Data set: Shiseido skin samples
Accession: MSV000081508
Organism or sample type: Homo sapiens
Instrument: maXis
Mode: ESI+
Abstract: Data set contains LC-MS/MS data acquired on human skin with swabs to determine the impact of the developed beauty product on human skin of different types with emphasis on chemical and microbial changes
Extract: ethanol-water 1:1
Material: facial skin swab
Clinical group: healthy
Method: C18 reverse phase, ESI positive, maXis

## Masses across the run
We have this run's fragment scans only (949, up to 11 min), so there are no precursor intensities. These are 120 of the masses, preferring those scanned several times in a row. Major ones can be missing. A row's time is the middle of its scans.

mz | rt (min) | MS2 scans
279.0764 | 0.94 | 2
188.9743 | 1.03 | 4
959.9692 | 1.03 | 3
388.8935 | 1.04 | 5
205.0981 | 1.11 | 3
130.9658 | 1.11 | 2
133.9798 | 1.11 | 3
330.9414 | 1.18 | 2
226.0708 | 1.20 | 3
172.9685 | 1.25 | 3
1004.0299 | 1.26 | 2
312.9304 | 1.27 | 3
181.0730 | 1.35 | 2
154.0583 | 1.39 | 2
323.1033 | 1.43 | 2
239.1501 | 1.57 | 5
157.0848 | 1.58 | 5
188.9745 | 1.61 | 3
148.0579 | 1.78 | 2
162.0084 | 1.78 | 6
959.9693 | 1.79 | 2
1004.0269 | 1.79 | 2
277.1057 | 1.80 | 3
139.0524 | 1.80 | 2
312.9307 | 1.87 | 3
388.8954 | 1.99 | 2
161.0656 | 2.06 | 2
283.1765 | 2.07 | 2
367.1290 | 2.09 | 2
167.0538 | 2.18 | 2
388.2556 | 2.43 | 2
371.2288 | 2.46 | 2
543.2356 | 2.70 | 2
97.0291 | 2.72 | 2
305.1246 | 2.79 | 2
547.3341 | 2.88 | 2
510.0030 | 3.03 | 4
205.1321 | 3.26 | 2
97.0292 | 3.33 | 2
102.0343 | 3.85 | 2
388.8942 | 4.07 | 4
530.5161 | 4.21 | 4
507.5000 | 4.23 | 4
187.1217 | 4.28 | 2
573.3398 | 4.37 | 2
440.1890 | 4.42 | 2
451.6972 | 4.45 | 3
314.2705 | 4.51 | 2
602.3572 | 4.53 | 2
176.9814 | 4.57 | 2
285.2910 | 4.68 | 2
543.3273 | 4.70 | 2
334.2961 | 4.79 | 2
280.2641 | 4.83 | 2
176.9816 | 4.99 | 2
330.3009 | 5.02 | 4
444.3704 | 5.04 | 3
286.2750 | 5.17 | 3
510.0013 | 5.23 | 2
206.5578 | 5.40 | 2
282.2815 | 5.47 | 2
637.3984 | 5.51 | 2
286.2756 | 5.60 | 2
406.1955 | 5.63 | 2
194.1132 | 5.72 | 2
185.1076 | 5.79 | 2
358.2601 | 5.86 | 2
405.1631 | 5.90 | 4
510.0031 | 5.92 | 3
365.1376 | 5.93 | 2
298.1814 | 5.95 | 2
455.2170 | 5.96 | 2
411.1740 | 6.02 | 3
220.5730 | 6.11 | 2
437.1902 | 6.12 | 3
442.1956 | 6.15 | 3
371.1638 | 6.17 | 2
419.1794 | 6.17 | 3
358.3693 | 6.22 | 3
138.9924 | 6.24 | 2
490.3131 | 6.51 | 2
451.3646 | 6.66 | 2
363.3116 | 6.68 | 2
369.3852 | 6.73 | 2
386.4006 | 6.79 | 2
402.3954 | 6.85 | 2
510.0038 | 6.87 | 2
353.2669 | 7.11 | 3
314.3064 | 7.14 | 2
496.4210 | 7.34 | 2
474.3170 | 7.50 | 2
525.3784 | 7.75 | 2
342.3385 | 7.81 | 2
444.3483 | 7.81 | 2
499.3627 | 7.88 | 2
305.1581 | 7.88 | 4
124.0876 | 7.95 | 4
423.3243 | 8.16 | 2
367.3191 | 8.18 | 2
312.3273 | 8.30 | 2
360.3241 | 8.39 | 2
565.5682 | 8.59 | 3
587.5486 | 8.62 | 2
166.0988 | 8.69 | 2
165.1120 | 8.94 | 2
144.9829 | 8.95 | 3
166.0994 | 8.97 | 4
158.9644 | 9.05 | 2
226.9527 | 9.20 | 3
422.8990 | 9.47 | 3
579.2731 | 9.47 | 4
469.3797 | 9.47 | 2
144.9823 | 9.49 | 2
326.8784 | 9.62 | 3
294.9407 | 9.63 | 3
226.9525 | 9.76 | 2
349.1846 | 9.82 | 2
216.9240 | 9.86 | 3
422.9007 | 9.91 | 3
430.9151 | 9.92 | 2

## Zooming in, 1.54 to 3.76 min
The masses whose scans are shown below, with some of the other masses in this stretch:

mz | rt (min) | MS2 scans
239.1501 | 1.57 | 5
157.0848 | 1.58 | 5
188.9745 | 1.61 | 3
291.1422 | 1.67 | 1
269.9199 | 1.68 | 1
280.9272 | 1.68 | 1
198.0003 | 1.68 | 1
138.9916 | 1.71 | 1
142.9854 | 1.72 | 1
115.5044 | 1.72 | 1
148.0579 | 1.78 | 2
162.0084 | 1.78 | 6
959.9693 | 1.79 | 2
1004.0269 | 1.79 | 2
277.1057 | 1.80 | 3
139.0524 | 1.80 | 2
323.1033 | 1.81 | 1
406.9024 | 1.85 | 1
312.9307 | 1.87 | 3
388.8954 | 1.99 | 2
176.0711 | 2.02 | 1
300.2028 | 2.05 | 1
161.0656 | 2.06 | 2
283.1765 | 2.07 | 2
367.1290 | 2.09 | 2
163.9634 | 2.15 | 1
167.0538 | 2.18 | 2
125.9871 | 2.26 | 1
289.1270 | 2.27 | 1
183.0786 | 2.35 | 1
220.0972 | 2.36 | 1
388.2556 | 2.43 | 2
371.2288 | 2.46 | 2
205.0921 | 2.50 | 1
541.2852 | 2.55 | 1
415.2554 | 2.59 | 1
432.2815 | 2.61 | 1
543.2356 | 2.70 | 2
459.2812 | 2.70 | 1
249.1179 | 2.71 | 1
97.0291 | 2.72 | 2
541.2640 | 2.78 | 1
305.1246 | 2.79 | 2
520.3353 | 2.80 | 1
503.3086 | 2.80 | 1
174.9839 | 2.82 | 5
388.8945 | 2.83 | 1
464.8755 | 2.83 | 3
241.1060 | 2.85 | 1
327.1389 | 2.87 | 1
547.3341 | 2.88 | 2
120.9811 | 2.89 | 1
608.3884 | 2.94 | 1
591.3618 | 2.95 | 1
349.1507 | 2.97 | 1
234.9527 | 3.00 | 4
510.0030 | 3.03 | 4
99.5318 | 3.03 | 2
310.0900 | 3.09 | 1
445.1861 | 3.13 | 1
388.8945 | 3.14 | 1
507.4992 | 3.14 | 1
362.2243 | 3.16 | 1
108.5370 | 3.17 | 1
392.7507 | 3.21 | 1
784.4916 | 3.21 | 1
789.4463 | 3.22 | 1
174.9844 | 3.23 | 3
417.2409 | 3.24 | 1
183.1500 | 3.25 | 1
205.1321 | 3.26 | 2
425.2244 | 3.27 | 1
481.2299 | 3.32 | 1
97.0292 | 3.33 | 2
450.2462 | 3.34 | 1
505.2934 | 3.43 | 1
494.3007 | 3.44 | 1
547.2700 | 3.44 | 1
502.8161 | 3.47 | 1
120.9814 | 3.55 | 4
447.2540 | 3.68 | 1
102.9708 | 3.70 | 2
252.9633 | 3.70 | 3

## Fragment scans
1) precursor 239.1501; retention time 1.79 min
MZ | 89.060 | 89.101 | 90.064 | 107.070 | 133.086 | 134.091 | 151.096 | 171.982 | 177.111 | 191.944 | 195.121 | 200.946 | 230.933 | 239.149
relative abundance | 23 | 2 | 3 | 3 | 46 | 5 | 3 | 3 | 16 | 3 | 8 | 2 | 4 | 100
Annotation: C10H22O6, seen as [M+H]+; assigned to pentaethylene glycol, OCCOCCOCCOCCOCCO. Likely class: Organooxygen compounds.
Possible structures for C10H22O6 [M+H]+ (probability):
91% pentaethylene glycol, OCCOCCOCCOCCOCCO
9% not listed

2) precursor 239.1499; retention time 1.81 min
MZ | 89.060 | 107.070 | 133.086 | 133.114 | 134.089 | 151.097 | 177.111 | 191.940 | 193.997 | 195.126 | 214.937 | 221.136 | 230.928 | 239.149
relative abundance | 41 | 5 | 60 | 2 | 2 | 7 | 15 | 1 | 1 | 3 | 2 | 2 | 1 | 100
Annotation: C10H22O6, seen as [M+H]+; assigned to pentaethylene glycol, OCCOCCOCCOCCOCCO. Likely class: Organooxygen compounds.
Possible structures for C10H22O6 [M+H]+ (probability):
93% pentaethylene glycol, OCCOCCOCCOCCOCCO
7% not listed

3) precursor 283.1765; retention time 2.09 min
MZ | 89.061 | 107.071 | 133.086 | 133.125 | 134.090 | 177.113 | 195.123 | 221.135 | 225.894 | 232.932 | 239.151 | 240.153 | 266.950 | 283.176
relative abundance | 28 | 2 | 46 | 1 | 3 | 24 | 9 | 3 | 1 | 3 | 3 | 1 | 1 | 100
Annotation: Assigned product ions: 133.086 C6H13O3+, 89.061 C4H9O2+. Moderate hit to Hexaethylene glycol, OCCOCCOCCOCCOCCOCCO; C12H26O7 as [M+H]+. The formula is firmer than the structure. Compound class: Organooxygen compounds.

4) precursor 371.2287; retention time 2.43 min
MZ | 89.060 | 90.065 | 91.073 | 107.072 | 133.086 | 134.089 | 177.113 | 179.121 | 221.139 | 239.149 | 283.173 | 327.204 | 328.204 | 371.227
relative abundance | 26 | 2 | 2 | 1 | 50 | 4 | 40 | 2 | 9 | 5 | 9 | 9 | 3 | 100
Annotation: The ion is C16H35O9+. Likely class: Organooxygen compounds.

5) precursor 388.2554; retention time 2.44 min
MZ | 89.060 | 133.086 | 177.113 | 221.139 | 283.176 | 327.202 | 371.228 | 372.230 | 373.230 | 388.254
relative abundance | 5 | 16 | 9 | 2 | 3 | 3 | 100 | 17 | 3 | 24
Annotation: Assigned ions: 371.228 C16H35O9+, 177.113 C8H17O4+, 133.086 C6H13O3+. Likely Octaethylene glycol, OCCOCCOCCOCCOCCOCCOCCOCCO (C16H34O9, [M+NH4]+). Likely class: Organooxygen compounds.
Possible structures for C16H34O9 [M+NH4]+ (probability):
89% Octaethylene glycol, OCCOCCOCCOCCOCCOCCOCCOCCO
11% not listed

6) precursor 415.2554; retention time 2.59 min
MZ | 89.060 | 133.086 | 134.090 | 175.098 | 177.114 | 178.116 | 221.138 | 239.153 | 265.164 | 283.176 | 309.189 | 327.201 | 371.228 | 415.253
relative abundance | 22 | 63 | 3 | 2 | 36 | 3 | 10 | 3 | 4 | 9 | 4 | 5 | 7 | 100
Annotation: Level 2: Nonaethylene glycol | C18H38O10 | [M+H]+ | OCCOCCOCCOCCOCCOCCOCCOCCOCCO Stereochemistry is not determined. Compound class: Organic oxygen compounds / Organooxygen compounds.

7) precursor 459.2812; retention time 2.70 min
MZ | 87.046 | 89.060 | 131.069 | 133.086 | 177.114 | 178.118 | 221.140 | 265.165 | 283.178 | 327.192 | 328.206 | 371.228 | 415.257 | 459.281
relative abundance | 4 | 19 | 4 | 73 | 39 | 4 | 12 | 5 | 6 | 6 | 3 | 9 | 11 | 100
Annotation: Formula C20H42O11, ion [M+H]+. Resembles decaethylene glycol (OCCOCCOCCOCCOCCOCCOCCOCCOCCOCCO) but not peak for peak; possibly an isomer.

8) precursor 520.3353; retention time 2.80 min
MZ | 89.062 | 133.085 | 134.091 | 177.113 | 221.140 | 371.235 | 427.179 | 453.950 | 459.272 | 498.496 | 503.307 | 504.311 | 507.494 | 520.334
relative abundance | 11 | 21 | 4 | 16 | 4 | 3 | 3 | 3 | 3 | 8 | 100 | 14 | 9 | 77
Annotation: The ion is C22H50NO12+. Another ion of the same compound would help confirm this.

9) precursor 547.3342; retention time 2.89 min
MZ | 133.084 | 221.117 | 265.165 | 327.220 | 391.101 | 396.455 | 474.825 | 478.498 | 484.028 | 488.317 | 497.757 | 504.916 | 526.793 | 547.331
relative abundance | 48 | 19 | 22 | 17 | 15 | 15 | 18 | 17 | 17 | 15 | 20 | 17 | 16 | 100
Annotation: Peaks explained: 265.165 C12H25O6+, 133.084 C6H13O3+. Likely dodecaethylene glycol, OCCOCCOCCOCCOCCOCCOCCOCCOCCOCCOCCOCCO (C24H50O13, [M+H]+). Much of the strong signal is not assigned to this ion.

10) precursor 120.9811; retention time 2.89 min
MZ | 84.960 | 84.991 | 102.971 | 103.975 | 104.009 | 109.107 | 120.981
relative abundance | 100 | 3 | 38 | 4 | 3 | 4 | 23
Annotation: Reads as inorganic or metal-containing ion. A better scan would help confirm this.

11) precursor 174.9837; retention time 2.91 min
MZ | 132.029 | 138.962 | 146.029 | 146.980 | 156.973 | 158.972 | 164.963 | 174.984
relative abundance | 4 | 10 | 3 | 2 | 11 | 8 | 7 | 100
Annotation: Reads as inorganic or metal-containing ion. A better scan would help confirm this.

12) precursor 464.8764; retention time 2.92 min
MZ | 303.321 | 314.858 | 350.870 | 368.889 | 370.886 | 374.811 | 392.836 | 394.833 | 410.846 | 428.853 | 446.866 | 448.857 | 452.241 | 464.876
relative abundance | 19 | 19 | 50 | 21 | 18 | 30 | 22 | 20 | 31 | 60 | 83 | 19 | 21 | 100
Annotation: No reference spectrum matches. No confident formula. Neutral losses: H2O to 446.866, 2 H2O to 428.853, 3 H2O to 410.846.

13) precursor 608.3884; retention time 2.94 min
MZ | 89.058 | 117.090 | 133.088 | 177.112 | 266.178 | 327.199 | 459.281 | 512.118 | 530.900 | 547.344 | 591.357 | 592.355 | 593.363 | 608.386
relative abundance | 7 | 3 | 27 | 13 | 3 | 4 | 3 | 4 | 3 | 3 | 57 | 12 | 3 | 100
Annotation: Fragments: 592.355 C25H54NO14+, 591.357 C26H55O14+, 177.112 C8H17O4+, 133.088 C6H13O3+. The ion is C26H58NO14+.

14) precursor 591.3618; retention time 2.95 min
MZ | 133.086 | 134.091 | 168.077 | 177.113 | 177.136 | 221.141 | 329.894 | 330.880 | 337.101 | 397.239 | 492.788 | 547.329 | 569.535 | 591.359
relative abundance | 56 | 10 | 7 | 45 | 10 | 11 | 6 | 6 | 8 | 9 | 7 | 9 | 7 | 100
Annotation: Likely HO-PEG13-OH, OCCOCCOCCOCCOCCOCCOCCOCCOCCOCCOCCOCCOCCO (C26H54O14, [M+H]+).
Possible structures for C26H54O14 [M+H]+ (probability):
83% HO-PEG13-OH, OCCOCCOCCOCCOCCOCCOCCOCCOCCOCCOCCOCCOCCO
17% not listed

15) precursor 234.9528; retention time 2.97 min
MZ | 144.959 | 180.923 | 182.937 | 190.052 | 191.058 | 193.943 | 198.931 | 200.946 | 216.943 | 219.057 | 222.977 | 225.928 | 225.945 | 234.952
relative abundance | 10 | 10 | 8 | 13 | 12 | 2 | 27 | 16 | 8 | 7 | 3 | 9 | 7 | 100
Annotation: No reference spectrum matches. No confident formula. Neutral losses: H2O to 216.943, 2 H2O to 198.931, 3 H2O to 180.923.

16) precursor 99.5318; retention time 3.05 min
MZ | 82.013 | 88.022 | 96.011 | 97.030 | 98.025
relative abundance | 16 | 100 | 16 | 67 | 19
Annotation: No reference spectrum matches. No confident formula.

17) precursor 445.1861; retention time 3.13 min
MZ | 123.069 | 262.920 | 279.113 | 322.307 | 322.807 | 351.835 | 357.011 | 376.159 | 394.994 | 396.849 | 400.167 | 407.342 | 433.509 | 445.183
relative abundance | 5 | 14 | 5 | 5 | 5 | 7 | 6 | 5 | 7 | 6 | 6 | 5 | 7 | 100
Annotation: Tentative composition C22H30NaO8+. Another ion of the same compound would help confirm this.

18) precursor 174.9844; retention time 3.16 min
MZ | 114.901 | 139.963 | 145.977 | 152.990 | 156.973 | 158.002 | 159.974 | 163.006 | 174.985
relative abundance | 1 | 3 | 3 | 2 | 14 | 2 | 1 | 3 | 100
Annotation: Reads as inorganic or metal-containing ion. A better scan would help confirm this.

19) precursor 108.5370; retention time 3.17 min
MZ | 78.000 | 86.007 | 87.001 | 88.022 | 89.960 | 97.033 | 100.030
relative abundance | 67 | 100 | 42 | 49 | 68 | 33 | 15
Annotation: Reads as inorganic or metal-containing ion. A better scan would help confirm this.

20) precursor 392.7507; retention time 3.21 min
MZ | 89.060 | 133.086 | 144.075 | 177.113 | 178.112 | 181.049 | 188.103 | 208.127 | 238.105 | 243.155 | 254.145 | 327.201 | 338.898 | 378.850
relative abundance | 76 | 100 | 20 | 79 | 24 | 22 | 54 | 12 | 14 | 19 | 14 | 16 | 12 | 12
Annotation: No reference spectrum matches. No confident formula.

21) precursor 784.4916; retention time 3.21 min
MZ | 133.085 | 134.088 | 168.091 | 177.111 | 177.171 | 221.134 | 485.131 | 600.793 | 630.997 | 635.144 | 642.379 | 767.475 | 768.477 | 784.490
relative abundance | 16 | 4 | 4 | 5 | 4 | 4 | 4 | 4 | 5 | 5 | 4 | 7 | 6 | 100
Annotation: Tentative composition C34H74NO18+. A better scan would help confirm this.

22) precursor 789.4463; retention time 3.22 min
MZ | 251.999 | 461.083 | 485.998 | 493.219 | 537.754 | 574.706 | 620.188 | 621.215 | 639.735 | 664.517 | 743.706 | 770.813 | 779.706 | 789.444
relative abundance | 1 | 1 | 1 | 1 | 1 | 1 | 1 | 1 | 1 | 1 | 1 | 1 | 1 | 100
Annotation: Tentative composition C34H70NaO18+. Another ion of the same compound would help confirm this.

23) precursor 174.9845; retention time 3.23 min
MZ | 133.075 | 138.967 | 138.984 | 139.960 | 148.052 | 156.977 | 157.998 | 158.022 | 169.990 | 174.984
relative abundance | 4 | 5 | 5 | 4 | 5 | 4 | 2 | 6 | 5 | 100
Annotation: Reads as inorganic or metal-containing ion. A better scan would help confirm this.

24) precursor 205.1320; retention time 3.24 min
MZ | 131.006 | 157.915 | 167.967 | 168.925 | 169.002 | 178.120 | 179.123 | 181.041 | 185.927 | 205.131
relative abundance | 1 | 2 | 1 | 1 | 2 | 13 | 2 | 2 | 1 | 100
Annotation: The ion is C10H18N2NaO+. A better scan would help confirm this.

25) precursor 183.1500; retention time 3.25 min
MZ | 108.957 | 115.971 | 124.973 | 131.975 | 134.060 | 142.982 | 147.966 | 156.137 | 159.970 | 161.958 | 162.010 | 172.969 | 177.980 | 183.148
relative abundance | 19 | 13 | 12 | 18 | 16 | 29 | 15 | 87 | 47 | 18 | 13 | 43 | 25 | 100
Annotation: The ion is C10H19N2O+. A better scan would help confirm this. Much of the strong signal is not assigned to this ion.

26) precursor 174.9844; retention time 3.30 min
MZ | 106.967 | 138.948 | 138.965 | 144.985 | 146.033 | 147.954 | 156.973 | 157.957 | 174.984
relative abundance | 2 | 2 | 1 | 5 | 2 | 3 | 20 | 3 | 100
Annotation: Reads as inorganic or metal-containing ion. A better scan would help confirm this.

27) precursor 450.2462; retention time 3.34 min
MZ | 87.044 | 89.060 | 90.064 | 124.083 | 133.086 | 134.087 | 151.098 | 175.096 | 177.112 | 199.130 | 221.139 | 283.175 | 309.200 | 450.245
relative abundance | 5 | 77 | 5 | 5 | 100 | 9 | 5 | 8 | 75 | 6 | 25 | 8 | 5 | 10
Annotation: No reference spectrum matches. No confident formula.

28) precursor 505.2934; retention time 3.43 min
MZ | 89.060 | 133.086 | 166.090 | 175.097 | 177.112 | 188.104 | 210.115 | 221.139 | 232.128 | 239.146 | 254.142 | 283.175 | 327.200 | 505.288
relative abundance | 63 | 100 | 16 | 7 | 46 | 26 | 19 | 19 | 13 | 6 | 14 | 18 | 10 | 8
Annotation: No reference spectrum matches. Formula candidates: C25H46O8P+, score 0.20.

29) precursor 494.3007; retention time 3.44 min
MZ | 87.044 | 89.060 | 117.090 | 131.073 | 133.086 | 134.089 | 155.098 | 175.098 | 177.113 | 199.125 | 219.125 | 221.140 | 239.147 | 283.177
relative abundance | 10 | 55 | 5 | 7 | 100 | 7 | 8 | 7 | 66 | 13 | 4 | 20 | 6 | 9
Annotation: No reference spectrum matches. No confident formula.

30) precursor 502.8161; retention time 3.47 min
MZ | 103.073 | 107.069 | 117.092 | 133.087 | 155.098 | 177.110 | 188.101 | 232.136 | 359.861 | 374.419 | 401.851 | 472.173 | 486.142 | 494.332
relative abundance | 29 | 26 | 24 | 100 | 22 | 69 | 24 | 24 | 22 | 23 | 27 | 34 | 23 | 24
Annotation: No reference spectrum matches. No confident formula.

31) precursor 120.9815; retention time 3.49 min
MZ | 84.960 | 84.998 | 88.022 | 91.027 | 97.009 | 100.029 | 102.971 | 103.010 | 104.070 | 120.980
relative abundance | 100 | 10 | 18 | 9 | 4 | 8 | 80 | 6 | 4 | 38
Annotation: Reads as inorganic or metal-containing ion. A better scan would help confirm this.

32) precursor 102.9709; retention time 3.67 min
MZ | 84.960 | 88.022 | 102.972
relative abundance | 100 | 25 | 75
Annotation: Reads as inorganic or metal-containing ion. A better scan would help confirm this.

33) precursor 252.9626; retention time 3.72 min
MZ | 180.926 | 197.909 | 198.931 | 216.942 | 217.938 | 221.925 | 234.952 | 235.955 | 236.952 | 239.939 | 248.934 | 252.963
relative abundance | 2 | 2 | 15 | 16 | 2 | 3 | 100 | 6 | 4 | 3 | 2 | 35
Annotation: Reads as inorganic or metal-containing ion.

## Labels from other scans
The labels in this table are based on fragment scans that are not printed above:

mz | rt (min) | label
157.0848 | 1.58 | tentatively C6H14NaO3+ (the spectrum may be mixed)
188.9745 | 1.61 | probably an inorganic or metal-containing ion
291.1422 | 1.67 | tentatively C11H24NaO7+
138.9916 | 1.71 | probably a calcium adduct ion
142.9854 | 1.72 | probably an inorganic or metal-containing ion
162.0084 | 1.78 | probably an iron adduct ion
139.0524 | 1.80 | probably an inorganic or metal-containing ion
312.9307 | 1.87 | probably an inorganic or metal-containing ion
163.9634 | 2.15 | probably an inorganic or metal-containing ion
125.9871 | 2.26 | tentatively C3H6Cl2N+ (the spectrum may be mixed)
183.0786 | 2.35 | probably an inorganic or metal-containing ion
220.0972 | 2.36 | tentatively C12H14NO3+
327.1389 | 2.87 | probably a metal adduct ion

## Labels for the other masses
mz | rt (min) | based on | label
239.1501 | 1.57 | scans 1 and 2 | pentaethylene glycol, C10H22O6 [M+H]+, usually a lab contaminant
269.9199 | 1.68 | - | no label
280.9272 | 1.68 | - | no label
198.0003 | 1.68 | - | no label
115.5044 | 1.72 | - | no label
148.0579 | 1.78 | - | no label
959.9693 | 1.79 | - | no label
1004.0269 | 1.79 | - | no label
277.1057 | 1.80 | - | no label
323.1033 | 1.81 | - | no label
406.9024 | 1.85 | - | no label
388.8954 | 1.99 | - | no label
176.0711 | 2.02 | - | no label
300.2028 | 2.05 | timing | probably [M+NH4]+ of the molecule that gives 283.1765 (tentatively Hexaethylene glycol or an isomer), usually a lab contaminant
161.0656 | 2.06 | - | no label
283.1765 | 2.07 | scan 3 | tentatively Hexaethylene glycol or an isomer, C12H26O7 [M+H]+, usually a lab contaminant
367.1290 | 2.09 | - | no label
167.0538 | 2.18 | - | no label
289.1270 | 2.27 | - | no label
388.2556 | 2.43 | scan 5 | likely Octaethylene glycol, C16H34O9 [M+NH4]+, usually a lab contaminant
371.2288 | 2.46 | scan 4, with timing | probably [M+H]+ of the molecule that gives 388.2556 (likely Octaethylene glycol), usually a lab contaminant
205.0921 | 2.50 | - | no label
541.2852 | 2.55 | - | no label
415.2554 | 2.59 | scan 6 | putatively Nonaethylene glycol, C18H38O10 [M+H]+, usually a lab contaminant
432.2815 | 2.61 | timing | probably [M+NH4]+ of the molecule that gives 415.2554 (putatively Nonaethylene glycol), usually a lab contaminant
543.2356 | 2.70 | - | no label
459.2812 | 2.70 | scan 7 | tentatively decaethylene glycol or an isomer, C20H42O11 [M+H]+, usually a lab contaminant
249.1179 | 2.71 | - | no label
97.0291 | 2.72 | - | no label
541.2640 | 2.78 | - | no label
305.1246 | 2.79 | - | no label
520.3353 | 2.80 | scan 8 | probably C22H50NO12+
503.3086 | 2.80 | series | likely an ethoxylated polymer, one of a series with steps of C2H4O
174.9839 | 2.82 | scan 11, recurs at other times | probably an inorganic or metal-containing ion (perhaps background, or a peak's tail)
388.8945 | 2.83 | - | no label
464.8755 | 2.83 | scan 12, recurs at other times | no label (perhaps background, or a peak's tail)
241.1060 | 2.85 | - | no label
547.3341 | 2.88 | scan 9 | likely dodecaethylene glycol, C24H50O13 [M+H]+ (the spectrum may be mixed), usually a lab contaminant
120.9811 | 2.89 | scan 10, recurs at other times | probably an inorganic or metal-containing ion (perhaps background, or a peak's tail)
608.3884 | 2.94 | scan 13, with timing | probably [M+NH4]+ of the molecule that gives 591.3618 (likely HO-PEG13-OH), usually a lab contaminant
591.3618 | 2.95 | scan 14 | likely HO-PEG13-OH, C26H54O14 [M+H]+, usually a lab contaminant
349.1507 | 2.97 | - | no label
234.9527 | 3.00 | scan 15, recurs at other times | no label (perhaps background, or a peak's tail)
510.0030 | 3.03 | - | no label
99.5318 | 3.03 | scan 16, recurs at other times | no label (perhaps background, or a peak's tail)
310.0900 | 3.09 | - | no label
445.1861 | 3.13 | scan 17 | tentatively C22H30NaO8+
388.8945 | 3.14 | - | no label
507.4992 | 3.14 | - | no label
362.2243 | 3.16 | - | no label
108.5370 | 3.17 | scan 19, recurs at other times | probably an inorganic or metal-containing ion (perhaps background, or a peak's tail)
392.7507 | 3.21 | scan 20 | no label
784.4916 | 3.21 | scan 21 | tentatively C34H74NO18+
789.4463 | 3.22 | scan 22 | tentatively C34H70NaO18+
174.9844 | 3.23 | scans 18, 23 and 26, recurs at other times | probably an inorganic or metal-containing ion (perhaps background, or a peak's tail)
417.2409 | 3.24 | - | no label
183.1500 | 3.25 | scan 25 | probably C10H19N2O+ (the spectrum may be mixed)
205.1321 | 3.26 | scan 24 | probably C10H18N2NaO+
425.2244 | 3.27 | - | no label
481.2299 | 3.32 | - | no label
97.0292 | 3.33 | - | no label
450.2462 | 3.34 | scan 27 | no label
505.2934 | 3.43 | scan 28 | no label
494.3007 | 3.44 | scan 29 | no label
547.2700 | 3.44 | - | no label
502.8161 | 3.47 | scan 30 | no label
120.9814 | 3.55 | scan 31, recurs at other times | probably an inorganic or metal-containing ion (perhaps background, or a peak's tail)
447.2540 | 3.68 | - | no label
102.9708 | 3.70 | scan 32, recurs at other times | probably an inorganic or metal-containing ion (perhaps background, or a peak's tail)
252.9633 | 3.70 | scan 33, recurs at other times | probably an inorganic or metal-containing ion (perhaps background, or a peak's tail)

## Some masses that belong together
- At 2.07 min, 2 masses probably come from one molecule, tentatively Hexaethylene glycol or an isomer (C12H26O7), usually a lab contaminant: 283.1765 [M+H]+ and 300.2028 [M+NH4]+.
- At 2.43 min, 2 masses probably come from one molecule, likely Octaethylene glycol (C16H34O9), usually a lab contaminant: 388.2556 [M+NH4]+ and 371.2288 [M+H]+.
- At 2.59 min, 2 masses probably come from one molecule, putatively Nonaethylene glycol (C18H38O10), usually a lab contaminant: 415.2554 [M+H]+ and 432.2815 [M+NH4]+.
- At 2.95 min, 2 masses probably come from one molecule, likely HO-PEG13-OH (C26H54O14), usually a lab contaminant: 591.3618 [M+H]+ and 608.3884 [M+NH4]+.